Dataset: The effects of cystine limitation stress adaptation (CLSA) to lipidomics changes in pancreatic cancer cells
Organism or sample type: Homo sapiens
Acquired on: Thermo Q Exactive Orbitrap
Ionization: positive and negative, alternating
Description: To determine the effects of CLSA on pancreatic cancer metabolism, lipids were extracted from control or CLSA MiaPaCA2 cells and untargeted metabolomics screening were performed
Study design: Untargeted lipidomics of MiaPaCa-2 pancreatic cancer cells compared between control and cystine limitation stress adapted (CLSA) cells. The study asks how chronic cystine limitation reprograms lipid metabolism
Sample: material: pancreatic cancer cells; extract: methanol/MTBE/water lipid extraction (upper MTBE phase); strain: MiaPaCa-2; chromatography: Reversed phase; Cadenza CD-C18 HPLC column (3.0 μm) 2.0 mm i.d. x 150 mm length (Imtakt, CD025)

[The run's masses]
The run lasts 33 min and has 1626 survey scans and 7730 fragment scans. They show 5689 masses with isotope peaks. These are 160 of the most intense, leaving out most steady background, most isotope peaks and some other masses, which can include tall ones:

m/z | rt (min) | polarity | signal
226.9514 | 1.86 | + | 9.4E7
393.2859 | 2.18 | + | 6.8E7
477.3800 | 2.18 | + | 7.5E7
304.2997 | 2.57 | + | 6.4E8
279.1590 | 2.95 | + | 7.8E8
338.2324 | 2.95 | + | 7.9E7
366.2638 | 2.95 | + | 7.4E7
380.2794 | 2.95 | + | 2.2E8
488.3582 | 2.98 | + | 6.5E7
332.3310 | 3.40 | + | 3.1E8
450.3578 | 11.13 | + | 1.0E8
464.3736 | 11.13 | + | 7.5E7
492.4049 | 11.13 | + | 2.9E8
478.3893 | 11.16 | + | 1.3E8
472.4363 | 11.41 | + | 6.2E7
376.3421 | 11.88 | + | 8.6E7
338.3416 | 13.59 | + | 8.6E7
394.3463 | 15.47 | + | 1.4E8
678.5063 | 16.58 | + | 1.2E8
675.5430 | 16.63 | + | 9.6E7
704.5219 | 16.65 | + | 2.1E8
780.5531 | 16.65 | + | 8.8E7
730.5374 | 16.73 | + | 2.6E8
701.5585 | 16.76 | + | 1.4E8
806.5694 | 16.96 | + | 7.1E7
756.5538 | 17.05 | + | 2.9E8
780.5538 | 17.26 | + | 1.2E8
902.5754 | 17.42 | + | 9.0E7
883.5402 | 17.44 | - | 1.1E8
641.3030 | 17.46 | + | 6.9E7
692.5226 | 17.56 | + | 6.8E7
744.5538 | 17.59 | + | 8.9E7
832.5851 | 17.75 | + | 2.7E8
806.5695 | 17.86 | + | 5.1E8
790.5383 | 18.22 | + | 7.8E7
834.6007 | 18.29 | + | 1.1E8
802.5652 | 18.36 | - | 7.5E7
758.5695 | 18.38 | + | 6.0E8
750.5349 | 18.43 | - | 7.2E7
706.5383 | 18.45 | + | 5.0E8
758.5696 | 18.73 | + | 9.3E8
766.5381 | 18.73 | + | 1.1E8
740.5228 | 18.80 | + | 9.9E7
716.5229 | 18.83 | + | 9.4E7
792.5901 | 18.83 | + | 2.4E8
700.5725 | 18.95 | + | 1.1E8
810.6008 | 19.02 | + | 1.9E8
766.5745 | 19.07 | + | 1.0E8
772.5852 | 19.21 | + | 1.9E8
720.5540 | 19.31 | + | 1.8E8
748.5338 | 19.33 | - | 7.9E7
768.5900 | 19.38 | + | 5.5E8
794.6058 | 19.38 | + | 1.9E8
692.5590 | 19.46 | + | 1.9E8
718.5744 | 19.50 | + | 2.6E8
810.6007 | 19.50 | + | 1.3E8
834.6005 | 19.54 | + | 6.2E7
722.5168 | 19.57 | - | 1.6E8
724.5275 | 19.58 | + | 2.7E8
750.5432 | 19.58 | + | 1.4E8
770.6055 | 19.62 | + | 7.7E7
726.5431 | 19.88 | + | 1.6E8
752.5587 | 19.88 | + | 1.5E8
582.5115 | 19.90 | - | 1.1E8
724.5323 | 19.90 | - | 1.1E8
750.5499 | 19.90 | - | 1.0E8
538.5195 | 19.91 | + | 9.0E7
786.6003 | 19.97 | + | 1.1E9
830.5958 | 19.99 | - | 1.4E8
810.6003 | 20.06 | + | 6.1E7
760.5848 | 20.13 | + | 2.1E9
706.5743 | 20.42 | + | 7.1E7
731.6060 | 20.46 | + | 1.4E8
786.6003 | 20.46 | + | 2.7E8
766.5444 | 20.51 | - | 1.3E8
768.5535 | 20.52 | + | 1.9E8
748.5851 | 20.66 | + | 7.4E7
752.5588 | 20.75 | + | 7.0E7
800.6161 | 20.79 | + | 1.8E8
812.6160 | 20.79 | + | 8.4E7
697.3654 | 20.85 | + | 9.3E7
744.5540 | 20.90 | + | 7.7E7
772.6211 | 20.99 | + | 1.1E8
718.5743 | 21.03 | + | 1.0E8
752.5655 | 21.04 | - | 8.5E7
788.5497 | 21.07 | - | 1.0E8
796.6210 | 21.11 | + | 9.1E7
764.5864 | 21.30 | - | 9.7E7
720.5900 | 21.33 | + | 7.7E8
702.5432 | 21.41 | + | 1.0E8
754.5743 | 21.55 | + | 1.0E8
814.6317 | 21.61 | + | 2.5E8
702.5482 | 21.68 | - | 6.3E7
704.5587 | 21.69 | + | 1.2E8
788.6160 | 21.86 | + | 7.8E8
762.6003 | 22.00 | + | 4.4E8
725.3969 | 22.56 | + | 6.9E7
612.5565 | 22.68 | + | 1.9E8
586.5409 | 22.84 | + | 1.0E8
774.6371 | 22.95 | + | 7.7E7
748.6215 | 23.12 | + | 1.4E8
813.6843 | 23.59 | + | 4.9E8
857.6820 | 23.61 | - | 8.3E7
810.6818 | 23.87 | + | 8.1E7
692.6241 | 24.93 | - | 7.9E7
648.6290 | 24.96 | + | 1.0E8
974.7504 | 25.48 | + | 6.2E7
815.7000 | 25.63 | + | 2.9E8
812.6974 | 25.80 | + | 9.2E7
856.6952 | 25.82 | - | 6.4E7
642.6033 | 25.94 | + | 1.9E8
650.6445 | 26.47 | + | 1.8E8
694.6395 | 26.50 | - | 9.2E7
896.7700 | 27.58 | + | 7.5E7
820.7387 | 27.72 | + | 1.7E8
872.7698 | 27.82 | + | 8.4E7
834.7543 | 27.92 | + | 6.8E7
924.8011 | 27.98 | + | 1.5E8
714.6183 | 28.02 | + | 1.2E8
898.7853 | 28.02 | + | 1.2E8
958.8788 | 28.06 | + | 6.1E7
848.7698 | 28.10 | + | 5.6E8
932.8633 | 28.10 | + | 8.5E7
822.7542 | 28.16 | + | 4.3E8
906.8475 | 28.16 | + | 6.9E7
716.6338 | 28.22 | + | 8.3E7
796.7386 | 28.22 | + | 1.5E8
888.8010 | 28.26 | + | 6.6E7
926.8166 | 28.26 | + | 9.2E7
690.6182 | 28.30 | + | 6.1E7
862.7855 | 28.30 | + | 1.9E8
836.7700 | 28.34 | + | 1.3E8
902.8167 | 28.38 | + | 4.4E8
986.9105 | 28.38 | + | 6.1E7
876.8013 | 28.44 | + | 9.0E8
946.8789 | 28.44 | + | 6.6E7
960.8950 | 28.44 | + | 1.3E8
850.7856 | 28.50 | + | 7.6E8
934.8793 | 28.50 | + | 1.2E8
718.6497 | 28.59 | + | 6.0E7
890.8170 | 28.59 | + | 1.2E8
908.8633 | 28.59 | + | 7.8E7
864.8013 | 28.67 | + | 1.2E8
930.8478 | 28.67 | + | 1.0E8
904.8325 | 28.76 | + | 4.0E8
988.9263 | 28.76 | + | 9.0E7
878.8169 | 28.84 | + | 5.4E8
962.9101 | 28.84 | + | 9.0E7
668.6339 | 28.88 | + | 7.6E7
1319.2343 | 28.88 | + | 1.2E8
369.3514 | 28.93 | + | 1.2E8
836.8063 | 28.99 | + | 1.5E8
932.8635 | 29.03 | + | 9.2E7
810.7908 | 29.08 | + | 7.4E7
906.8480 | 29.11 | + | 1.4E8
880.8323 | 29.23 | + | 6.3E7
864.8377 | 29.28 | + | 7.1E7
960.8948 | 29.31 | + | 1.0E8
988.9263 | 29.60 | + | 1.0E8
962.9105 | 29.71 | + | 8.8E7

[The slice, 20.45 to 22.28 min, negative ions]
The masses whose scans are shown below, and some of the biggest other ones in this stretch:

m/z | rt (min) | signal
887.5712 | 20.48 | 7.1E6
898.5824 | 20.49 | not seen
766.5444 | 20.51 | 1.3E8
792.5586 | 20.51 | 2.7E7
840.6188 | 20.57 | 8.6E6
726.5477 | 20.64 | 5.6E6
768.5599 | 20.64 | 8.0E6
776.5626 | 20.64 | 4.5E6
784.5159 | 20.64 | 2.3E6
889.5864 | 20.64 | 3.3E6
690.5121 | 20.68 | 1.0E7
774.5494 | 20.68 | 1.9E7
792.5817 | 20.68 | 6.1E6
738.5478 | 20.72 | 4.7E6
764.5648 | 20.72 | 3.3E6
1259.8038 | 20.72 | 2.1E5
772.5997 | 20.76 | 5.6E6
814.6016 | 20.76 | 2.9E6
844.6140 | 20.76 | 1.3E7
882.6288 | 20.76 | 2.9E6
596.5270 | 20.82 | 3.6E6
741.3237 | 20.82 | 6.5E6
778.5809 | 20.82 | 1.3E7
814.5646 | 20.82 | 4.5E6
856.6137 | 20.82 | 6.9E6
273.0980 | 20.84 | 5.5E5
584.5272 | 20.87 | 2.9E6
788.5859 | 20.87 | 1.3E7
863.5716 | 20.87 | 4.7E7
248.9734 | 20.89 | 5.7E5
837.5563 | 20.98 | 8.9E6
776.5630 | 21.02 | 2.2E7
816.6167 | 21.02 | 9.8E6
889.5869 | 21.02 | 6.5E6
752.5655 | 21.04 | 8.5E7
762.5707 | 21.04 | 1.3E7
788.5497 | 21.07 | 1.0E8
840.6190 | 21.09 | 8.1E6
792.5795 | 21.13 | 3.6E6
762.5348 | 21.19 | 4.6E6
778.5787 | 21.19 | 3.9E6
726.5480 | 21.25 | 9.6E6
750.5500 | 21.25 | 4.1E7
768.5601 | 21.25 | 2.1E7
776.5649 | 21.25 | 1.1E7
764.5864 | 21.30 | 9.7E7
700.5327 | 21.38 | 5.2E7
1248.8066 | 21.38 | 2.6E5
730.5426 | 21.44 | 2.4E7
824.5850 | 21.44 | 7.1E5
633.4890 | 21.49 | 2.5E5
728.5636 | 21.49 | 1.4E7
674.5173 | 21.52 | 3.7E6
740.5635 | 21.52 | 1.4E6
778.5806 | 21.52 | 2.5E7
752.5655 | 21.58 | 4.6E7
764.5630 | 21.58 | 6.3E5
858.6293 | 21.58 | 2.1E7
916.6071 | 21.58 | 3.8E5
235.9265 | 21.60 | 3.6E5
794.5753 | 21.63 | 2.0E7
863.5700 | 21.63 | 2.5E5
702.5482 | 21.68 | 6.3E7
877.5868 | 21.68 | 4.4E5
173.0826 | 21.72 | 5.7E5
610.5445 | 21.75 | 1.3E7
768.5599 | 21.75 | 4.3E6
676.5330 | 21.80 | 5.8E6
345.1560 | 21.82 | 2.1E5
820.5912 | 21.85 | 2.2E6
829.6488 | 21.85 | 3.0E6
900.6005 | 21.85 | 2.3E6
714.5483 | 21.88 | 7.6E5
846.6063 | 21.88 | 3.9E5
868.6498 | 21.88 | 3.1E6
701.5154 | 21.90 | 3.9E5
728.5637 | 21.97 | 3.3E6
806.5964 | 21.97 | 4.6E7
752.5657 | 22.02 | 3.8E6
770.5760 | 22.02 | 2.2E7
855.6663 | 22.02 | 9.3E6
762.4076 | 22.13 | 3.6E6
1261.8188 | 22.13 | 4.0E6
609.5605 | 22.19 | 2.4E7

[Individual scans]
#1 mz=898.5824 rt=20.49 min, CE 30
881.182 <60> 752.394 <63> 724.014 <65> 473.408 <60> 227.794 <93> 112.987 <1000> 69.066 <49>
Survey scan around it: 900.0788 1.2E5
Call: Ion formula probably C48H85NO12P-.

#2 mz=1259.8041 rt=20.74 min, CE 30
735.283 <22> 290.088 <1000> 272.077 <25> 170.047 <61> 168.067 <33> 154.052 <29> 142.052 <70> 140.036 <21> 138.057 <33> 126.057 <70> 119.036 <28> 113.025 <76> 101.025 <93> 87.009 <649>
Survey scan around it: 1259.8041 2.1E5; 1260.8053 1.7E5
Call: Low-mass fragments fit 142.052 C6H8NO3-, 87.009 C3H3O3-.

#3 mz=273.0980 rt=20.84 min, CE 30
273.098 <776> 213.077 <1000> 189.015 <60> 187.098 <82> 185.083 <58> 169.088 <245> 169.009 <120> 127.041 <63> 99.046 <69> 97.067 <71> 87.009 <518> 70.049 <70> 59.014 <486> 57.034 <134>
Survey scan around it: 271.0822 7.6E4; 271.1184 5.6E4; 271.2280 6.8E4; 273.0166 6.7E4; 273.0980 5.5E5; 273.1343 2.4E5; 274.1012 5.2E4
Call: Ion formula C12H17O7-; adduct and structure open.

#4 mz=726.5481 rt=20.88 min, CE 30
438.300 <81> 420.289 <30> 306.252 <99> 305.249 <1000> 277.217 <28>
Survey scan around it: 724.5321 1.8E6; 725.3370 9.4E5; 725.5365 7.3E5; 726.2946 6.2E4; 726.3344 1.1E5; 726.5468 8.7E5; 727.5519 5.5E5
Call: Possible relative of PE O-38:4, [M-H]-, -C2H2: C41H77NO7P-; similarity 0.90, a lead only.

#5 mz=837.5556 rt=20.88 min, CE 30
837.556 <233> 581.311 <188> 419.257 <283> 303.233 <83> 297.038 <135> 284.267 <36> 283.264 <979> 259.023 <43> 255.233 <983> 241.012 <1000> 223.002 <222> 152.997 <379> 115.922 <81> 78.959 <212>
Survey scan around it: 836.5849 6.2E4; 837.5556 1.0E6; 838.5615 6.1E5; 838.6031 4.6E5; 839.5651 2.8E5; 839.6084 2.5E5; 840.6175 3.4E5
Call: A weak lead: PI 34:0, C43H83O13P, [M-H]-.

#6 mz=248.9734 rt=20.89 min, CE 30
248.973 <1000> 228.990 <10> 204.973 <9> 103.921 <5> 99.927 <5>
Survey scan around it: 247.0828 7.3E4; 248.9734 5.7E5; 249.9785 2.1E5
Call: Reads as inorganic or metal-containing ion.

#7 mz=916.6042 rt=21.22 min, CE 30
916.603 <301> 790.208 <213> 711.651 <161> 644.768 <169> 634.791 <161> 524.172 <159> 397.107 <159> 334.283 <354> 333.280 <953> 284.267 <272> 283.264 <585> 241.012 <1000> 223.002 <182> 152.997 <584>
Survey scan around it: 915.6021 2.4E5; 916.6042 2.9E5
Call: A weak lead: PI 40:3, C49H89O13P, [M-H]-. The selected precursor is its M+1 isotope peak.

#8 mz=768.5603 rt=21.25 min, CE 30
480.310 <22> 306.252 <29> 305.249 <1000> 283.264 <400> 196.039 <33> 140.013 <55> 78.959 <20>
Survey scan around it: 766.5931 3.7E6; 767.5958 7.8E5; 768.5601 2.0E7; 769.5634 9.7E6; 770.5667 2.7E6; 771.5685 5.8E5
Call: Fragments: 305.249 C20H33O2-, 283.264 C18H35O2-, 140.013 C2H7NO4P-. C43H79NO8P-; most likely C43H80NO8P as [M-H]-. No structure assigned. Likely class: Glycerophospholipids.

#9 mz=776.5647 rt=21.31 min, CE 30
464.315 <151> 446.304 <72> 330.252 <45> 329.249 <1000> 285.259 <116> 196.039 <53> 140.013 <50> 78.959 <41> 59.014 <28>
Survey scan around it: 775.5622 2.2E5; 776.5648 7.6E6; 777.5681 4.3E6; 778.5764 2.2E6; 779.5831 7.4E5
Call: Peaks explained: 464.315 C23H47NO6P-, 446.304 C23H45NO5P-, 329.249 C22H33O2-, 285.259 C21H33-, 196.039 C5H11NO5P-, 140.013 C2H7NO4P-. C45H79NO7P-; most likely C45H80NO7P as [M-H]-. No structure assigned. Likely class: Glycerophospholipids.

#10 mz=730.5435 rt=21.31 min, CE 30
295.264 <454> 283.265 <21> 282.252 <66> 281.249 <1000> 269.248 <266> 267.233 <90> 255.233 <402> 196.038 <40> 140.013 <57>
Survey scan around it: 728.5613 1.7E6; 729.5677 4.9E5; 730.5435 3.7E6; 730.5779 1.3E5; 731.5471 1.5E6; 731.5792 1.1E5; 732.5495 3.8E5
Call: [M-H]- of PE 35:1, C40H78NO8P (rule-based lipid annotation).

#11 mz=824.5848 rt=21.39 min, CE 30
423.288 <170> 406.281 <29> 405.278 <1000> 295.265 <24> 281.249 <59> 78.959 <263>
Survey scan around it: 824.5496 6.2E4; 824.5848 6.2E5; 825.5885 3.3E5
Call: Ion formula C46H83NO9P-; adduct and structure open. Likely class: Glycerophospholipids.

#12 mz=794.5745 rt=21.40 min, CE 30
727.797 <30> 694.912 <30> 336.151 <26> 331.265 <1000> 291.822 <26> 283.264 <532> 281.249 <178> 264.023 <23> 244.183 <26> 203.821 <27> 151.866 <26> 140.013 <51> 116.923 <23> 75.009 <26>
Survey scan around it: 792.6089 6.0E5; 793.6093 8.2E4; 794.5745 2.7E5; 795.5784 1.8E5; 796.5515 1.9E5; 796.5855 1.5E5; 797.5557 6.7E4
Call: Lipid: PE 18:0_22:4 (C45H82NO8P, [M-H]-).

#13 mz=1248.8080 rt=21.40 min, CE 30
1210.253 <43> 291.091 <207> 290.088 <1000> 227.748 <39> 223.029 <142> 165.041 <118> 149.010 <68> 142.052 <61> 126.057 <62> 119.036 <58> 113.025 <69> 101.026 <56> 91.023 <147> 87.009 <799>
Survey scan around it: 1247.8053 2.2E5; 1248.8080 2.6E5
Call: Ion formula probably C63H111ClN11O12-.
Chance of each structure for C63H111N11O12 [M+Cl]-:
  0.10 Voclosporin, C=CC=CCC(C)C(O)C1C(=O)NC(CC)C(=O)N(C)CC(=O)N(C)C(CC(C)C)C(=O)NC(C(C)C)C(=O)N(C)C(CC(C)C)C(=O)NC(C)C(=O)NC(C)C(=O)N(C)C(CC(C)C)C(=O)N(C)C(CC(C)C)C(=O)N(C)C(C(C)C)C(=O)N1C
  0.90 other

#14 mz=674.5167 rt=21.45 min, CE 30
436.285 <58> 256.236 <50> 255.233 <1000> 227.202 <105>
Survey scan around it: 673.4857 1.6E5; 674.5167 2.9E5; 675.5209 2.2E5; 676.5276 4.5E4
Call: Peaks explained: 436.285 C21H43NO6P-, 255.233 C16H31O2-, 227.202 C14H27O2-. C37H73NO7P-; most likely C37H74NO7P as [M-H]-. No structure assigned. Likely class: Glycerophospholipids.

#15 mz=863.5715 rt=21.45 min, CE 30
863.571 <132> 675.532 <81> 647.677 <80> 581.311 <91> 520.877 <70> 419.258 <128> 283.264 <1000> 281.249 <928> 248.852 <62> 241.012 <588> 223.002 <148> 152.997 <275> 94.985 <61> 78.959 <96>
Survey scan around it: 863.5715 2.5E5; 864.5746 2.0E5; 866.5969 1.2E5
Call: Peaks explained: 283.264 C18H35O2-, 281.249 C18H33O2-, 241.012 C6H10O8P-, 152.997 C3H6O5P-. C45H84O13P-; most likely C45H85O13P as [M-H]-. No structure assigned. Likely class: Glycerophospholipids.

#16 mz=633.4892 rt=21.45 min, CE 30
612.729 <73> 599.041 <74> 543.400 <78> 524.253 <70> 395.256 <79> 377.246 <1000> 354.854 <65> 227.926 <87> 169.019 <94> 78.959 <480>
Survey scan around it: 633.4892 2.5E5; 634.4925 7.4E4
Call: Likely the lipid PA O-32:0 (C35H71O7P, [M-H]-).

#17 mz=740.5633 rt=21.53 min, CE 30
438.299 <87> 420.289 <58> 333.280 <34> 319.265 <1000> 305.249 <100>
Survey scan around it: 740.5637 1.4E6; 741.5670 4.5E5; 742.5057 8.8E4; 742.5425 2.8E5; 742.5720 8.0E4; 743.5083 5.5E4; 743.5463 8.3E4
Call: Ranked ion formulas (unconfirmed): C42H79NO7P-, score 0.45.

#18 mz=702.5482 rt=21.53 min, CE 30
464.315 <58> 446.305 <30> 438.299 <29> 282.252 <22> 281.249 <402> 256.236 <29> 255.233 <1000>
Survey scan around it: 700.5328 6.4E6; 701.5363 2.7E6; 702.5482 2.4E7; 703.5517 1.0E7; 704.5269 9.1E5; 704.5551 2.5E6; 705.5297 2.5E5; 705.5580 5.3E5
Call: Peaks explained: 464.315 C23H47NO6P-, 281.249 C18H33O2-, 255.233 C16H31O2-. C39H77NO7P-; most likely C39H78NO7P as [M-H]-. No structure assigned. Likely class: Glycerophospholipids.

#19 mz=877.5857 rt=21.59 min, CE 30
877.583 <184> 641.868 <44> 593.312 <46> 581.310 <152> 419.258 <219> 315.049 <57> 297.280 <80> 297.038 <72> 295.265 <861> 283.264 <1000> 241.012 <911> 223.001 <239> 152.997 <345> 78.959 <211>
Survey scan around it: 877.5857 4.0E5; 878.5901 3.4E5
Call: Assigned product ions: 283.264 C18H35O2-, 241.012 C6H10O8P-. phosphatidylinositol; PI 18:0_19:1; C46H87O13P; [M-H]-.

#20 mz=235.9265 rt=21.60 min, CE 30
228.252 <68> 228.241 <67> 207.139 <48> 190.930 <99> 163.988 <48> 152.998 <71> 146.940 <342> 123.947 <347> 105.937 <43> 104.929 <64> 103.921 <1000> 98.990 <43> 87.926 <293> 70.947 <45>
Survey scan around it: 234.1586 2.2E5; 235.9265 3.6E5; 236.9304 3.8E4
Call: Reads as inorganic or metal-containing ion.

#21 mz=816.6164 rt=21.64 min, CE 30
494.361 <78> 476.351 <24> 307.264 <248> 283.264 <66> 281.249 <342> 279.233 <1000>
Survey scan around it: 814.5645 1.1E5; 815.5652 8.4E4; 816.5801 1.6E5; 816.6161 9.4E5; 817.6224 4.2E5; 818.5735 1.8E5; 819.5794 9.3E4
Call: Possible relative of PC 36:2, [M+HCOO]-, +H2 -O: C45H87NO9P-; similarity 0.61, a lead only.

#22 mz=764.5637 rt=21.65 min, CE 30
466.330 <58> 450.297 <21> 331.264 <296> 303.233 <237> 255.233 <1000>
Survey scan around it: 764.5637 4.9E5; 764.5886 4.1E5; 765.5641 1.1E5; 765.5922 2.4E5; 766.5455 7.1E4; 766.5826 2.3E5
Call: Assigned ions: 466.330 C23H49NO6P-, 331.264 C22H35O2-, 303.233 C20H31O2-, 255.233 C16H31O2-. Likely the lipid PC O-36:5 (C44H80NO7P, [M-H]-).

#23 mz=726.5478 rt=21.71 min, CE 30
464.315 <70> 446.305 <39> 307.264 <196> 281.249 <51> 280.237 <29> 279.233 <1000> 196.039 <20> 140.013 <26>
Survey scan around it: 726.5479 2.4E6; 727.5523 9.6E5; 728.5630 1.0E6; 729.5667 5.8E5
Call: Assigned product ions: 464.315 C23H47NO6P-, 307.264 C20H35O2-, 279.233 C18H31O2-. C41H77NO7P-; most likely C41H78NO7P as [M-H]-. No structure assigned. Likely class: Glycerophospholipids.

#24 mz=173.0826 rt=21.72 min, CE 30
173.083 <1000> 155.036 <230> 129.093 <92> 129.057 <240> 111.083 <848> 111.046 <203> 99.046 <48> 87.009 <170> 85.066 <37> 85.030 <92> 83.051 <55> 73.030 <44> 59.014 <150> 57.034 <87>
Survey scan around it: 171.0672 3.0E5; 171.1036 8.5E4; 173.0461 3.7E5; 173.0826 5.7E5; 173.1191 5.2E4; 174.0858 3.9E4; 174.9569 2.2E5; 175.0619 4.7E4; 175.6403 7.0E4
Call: C8H13O4-; most likely C8H14O4 as [M-H]-. No structure assigned.

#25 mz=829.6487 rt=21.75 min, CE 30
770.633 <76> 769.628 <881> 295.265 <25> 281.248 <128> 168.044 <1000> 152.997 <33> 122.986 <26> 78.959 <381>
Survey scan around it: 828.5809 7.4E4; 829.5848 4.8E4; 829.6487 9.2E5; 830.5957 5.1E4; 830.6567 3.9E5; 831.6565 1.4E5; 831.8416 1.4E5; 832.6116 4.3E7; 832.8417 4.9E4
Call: Fragments: 281.248 C18H33O2-, 168.044 C4H11NO4P-, 78.959 O3P-. Fragments are those of a sphingomyelin. Mass fits SM 40:2;O2, C45H89N2O6P, as [M+HCOO]-.

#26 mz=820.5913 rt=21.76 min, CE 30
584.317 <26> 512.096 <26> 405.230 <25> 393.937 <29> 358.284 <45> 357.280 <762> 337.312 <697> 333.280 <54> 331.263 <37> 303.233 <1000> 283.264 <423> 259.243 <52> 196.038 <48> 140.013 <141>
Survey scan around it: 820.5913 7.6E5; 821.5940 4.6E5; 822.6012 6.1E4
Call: [M-H]- of PE 42:5, C47H84NO8P.

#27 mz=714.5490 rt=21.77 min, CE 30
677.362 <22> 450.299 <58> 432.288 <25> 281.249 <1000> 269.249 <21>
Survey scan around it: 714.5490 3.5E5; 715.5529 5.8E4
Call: Assigned product ions: 450.299 C22H45NO6P-, 281.249 C18H33O2-. C40H77NO7P-; most likely C40H78NO7P as [M-H]-. No structure assigned. Likely class: Glycerophospholipids.

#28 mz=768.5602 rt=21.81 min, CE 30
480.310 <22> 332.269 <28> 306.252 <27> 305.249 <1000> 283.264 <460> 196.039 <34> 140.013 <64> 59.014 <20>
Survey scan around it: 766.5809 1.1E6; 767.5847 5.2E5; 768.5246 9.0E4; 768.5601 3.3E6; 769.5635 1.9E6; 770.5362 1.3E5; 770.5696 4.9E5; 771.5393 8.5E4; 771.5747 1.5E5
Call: C43H79NO8P-; most likely C43H80NO8P as [M-H]-. No structure assigned. Likely class: Glycerophospholipids.

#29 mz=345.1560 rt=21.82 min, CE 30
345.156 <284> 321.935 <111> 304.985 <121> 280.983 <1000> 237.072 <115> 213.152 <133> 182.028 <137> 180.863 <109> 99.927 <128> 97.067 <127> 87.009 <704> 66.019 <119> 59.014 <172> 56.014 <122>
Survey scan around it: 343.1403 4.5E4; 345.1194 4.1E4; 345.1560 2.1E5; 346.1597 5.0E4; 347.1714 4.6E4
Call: Ion formula probably C16H25O8-. The call may need more than this one scan. Some main peaks are unassigned, so the spectrum may be mixed.

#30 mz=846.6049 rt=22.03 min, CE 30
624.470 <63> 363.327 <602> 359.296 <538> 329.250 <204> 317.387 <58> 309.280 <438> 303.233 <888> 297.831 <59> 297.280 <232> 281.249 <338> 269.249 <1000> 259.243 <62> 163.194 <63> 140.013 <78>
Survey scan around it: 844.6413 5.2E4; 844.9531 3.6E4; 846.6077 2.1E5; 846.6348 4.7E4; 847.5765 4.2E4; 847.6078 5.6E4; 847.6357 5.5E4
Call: [M-H]- of PE 20:4_24:2, C49H86NO8P (rule-based lipid annotation).

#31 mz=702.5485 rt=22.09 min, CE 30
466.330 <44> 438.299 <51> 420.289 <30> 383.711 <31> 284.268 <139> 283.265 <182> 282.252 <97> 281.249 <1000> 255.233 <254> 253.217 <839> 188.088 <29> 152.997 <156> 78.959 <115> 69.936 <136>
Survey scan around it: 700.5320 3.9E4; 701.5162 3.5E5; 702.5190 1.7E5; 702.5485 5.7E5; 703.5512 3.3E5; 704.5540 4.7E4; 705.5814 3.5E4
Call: Assigned product ions: 281.249 C18H33O2-, 255.233 C16H31O2-, 253.217 C16H29O2-. C39H77NO7P-; most likely C39H78NO7P as [M-H]-. No structure assigned. Likely class: Glycerophospholipids.

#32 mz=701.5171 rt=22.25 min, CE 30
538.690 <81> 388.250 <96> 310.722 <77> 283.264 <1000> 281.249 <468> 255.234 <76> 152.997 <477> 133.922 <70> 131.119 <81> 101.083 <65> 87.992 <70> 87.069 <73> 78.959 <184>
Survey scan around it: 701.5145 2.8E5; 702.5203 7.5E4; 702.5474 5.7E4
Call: C39H74O8P-; most likely C39H75O8P as [M-H]-. No structure assigned. Likely class: Glycerophospholipids.

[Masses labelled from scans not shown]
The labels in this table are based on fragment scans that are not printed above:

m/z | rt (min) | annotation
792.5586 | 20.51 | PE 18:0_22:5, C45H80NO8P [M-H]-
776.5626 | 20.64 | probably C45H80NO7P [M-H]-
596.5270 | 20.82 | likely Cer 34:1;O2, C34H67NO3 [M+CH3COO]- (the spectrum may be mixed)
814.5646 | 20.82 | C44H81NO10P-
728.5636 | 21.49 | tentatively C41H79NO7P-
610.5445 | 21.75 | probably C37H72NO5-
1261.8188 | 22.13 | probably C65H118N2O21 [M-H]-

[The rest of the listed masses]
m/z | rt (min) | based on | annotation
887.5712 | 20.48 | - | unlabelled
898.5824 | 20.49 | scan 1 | tentatively C48H85NO12P- (not in the survey scan, so doubtful)
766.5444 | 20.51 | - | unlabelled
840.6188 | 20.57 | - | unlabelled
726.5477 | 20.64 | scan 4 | unlabelled
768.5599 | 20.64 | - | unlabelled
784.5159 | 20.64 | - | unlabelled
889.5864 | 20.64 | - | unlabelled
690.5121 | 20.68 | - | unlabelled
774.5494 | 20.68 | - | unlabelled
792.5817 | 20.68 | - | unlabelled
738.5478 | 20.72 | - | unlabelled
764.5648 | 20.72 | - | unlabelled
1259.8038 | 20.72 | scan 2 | unlabelled
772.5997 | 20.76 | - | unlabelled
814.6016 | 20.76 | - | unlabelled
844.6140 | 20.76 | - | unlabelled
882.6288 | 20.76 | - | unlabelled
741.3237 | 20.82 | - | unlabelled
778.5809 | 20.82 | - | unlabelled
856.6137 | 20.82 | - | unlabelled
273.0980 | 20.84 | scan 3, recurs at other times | C12H17O7- (perhaps background, or a peak's tail)
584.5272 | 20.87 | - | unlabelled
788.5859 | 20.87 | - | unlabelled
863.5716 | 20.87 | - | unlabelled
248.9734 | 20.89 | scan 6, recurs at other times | probably an inorganic or metal-containing ion (perhaps background, or a peak's tail)
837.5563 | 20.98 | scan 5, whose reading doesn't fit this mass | unlabelled
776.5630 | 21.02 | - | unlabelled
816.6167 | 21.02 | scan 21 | unlabelled
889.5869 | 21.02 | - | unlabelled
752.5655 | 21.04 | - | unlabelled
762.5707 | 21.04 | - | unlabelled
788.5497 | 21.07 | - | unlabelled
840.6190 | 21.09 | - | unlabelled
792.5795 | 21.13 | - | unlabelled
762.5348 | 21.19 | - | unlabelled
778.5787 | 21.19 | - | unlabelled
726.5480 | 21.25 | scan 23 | probably C41H78NO7P [M-H]-
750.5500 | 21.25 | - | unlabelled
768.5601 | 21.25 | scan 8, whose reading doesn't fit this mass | unlabelled
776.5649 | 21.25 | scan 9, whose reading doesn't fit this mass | unlabelled
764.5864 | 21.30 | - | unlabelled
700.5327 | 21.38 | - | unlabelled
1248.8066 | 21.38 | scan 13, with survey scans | probably an isotope peak of 1247.8053, and not the ion that its scan alone suggests
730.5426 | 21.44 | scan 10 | PE 35:1, C40H78NO8P [M-H]-
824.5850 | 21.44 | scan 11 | C46H83NO9P-
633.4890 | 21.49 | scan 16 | likely PA O-32:0, C35H71O7P [M-H]-
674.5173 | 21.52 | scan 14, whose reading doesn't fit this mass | unlabelled
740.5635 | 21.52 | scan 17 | unlabelled
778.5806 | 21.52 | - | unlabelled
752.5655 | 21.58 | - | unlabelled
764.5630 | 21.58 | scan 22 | likely PC O-36:5, C44H80NO7P [M-H]-
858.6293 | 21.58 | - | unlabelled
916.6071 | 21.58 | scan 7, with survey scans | probably an isotope peak of 915.6019
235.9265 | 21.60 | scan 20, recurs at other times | probably an inorganic or metal-containing ion (perhaps background, or a peak's tail)
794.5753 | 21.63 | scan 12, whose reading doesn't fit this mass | unlabelled
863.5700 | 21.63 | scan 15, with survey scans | probably an isotope peak of 862.5644, and not the ion that its scan alone suggests
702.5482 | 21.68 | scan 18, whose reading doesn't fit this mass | unlabelled
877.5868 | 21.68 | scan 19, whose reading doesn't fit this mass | unlabelled
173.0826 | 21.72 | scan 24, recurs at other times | probably C8H14O4 [M-H]- (perhaps background, or a peak's tail)
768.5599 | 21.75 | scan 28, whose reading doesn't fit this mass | unlabelled
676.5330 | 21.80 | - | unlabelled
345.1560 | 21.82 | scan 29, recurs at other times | tentatively C16H25O8- (the spectrum may be mixed) (perhaps background, or a peak's tail)
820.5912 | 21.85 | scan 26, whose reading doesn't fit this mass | unlabelled
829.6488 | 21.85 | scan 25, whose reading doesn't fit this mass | unlabelled
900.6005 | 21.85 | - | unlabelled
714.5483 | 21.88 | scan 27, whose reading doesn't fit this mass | unlabelled
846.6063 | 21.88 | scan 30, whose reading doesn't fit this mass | unlabelled
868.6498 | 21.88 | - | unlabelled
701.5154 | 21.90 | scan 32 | probably C39H75O8P [M-H]-
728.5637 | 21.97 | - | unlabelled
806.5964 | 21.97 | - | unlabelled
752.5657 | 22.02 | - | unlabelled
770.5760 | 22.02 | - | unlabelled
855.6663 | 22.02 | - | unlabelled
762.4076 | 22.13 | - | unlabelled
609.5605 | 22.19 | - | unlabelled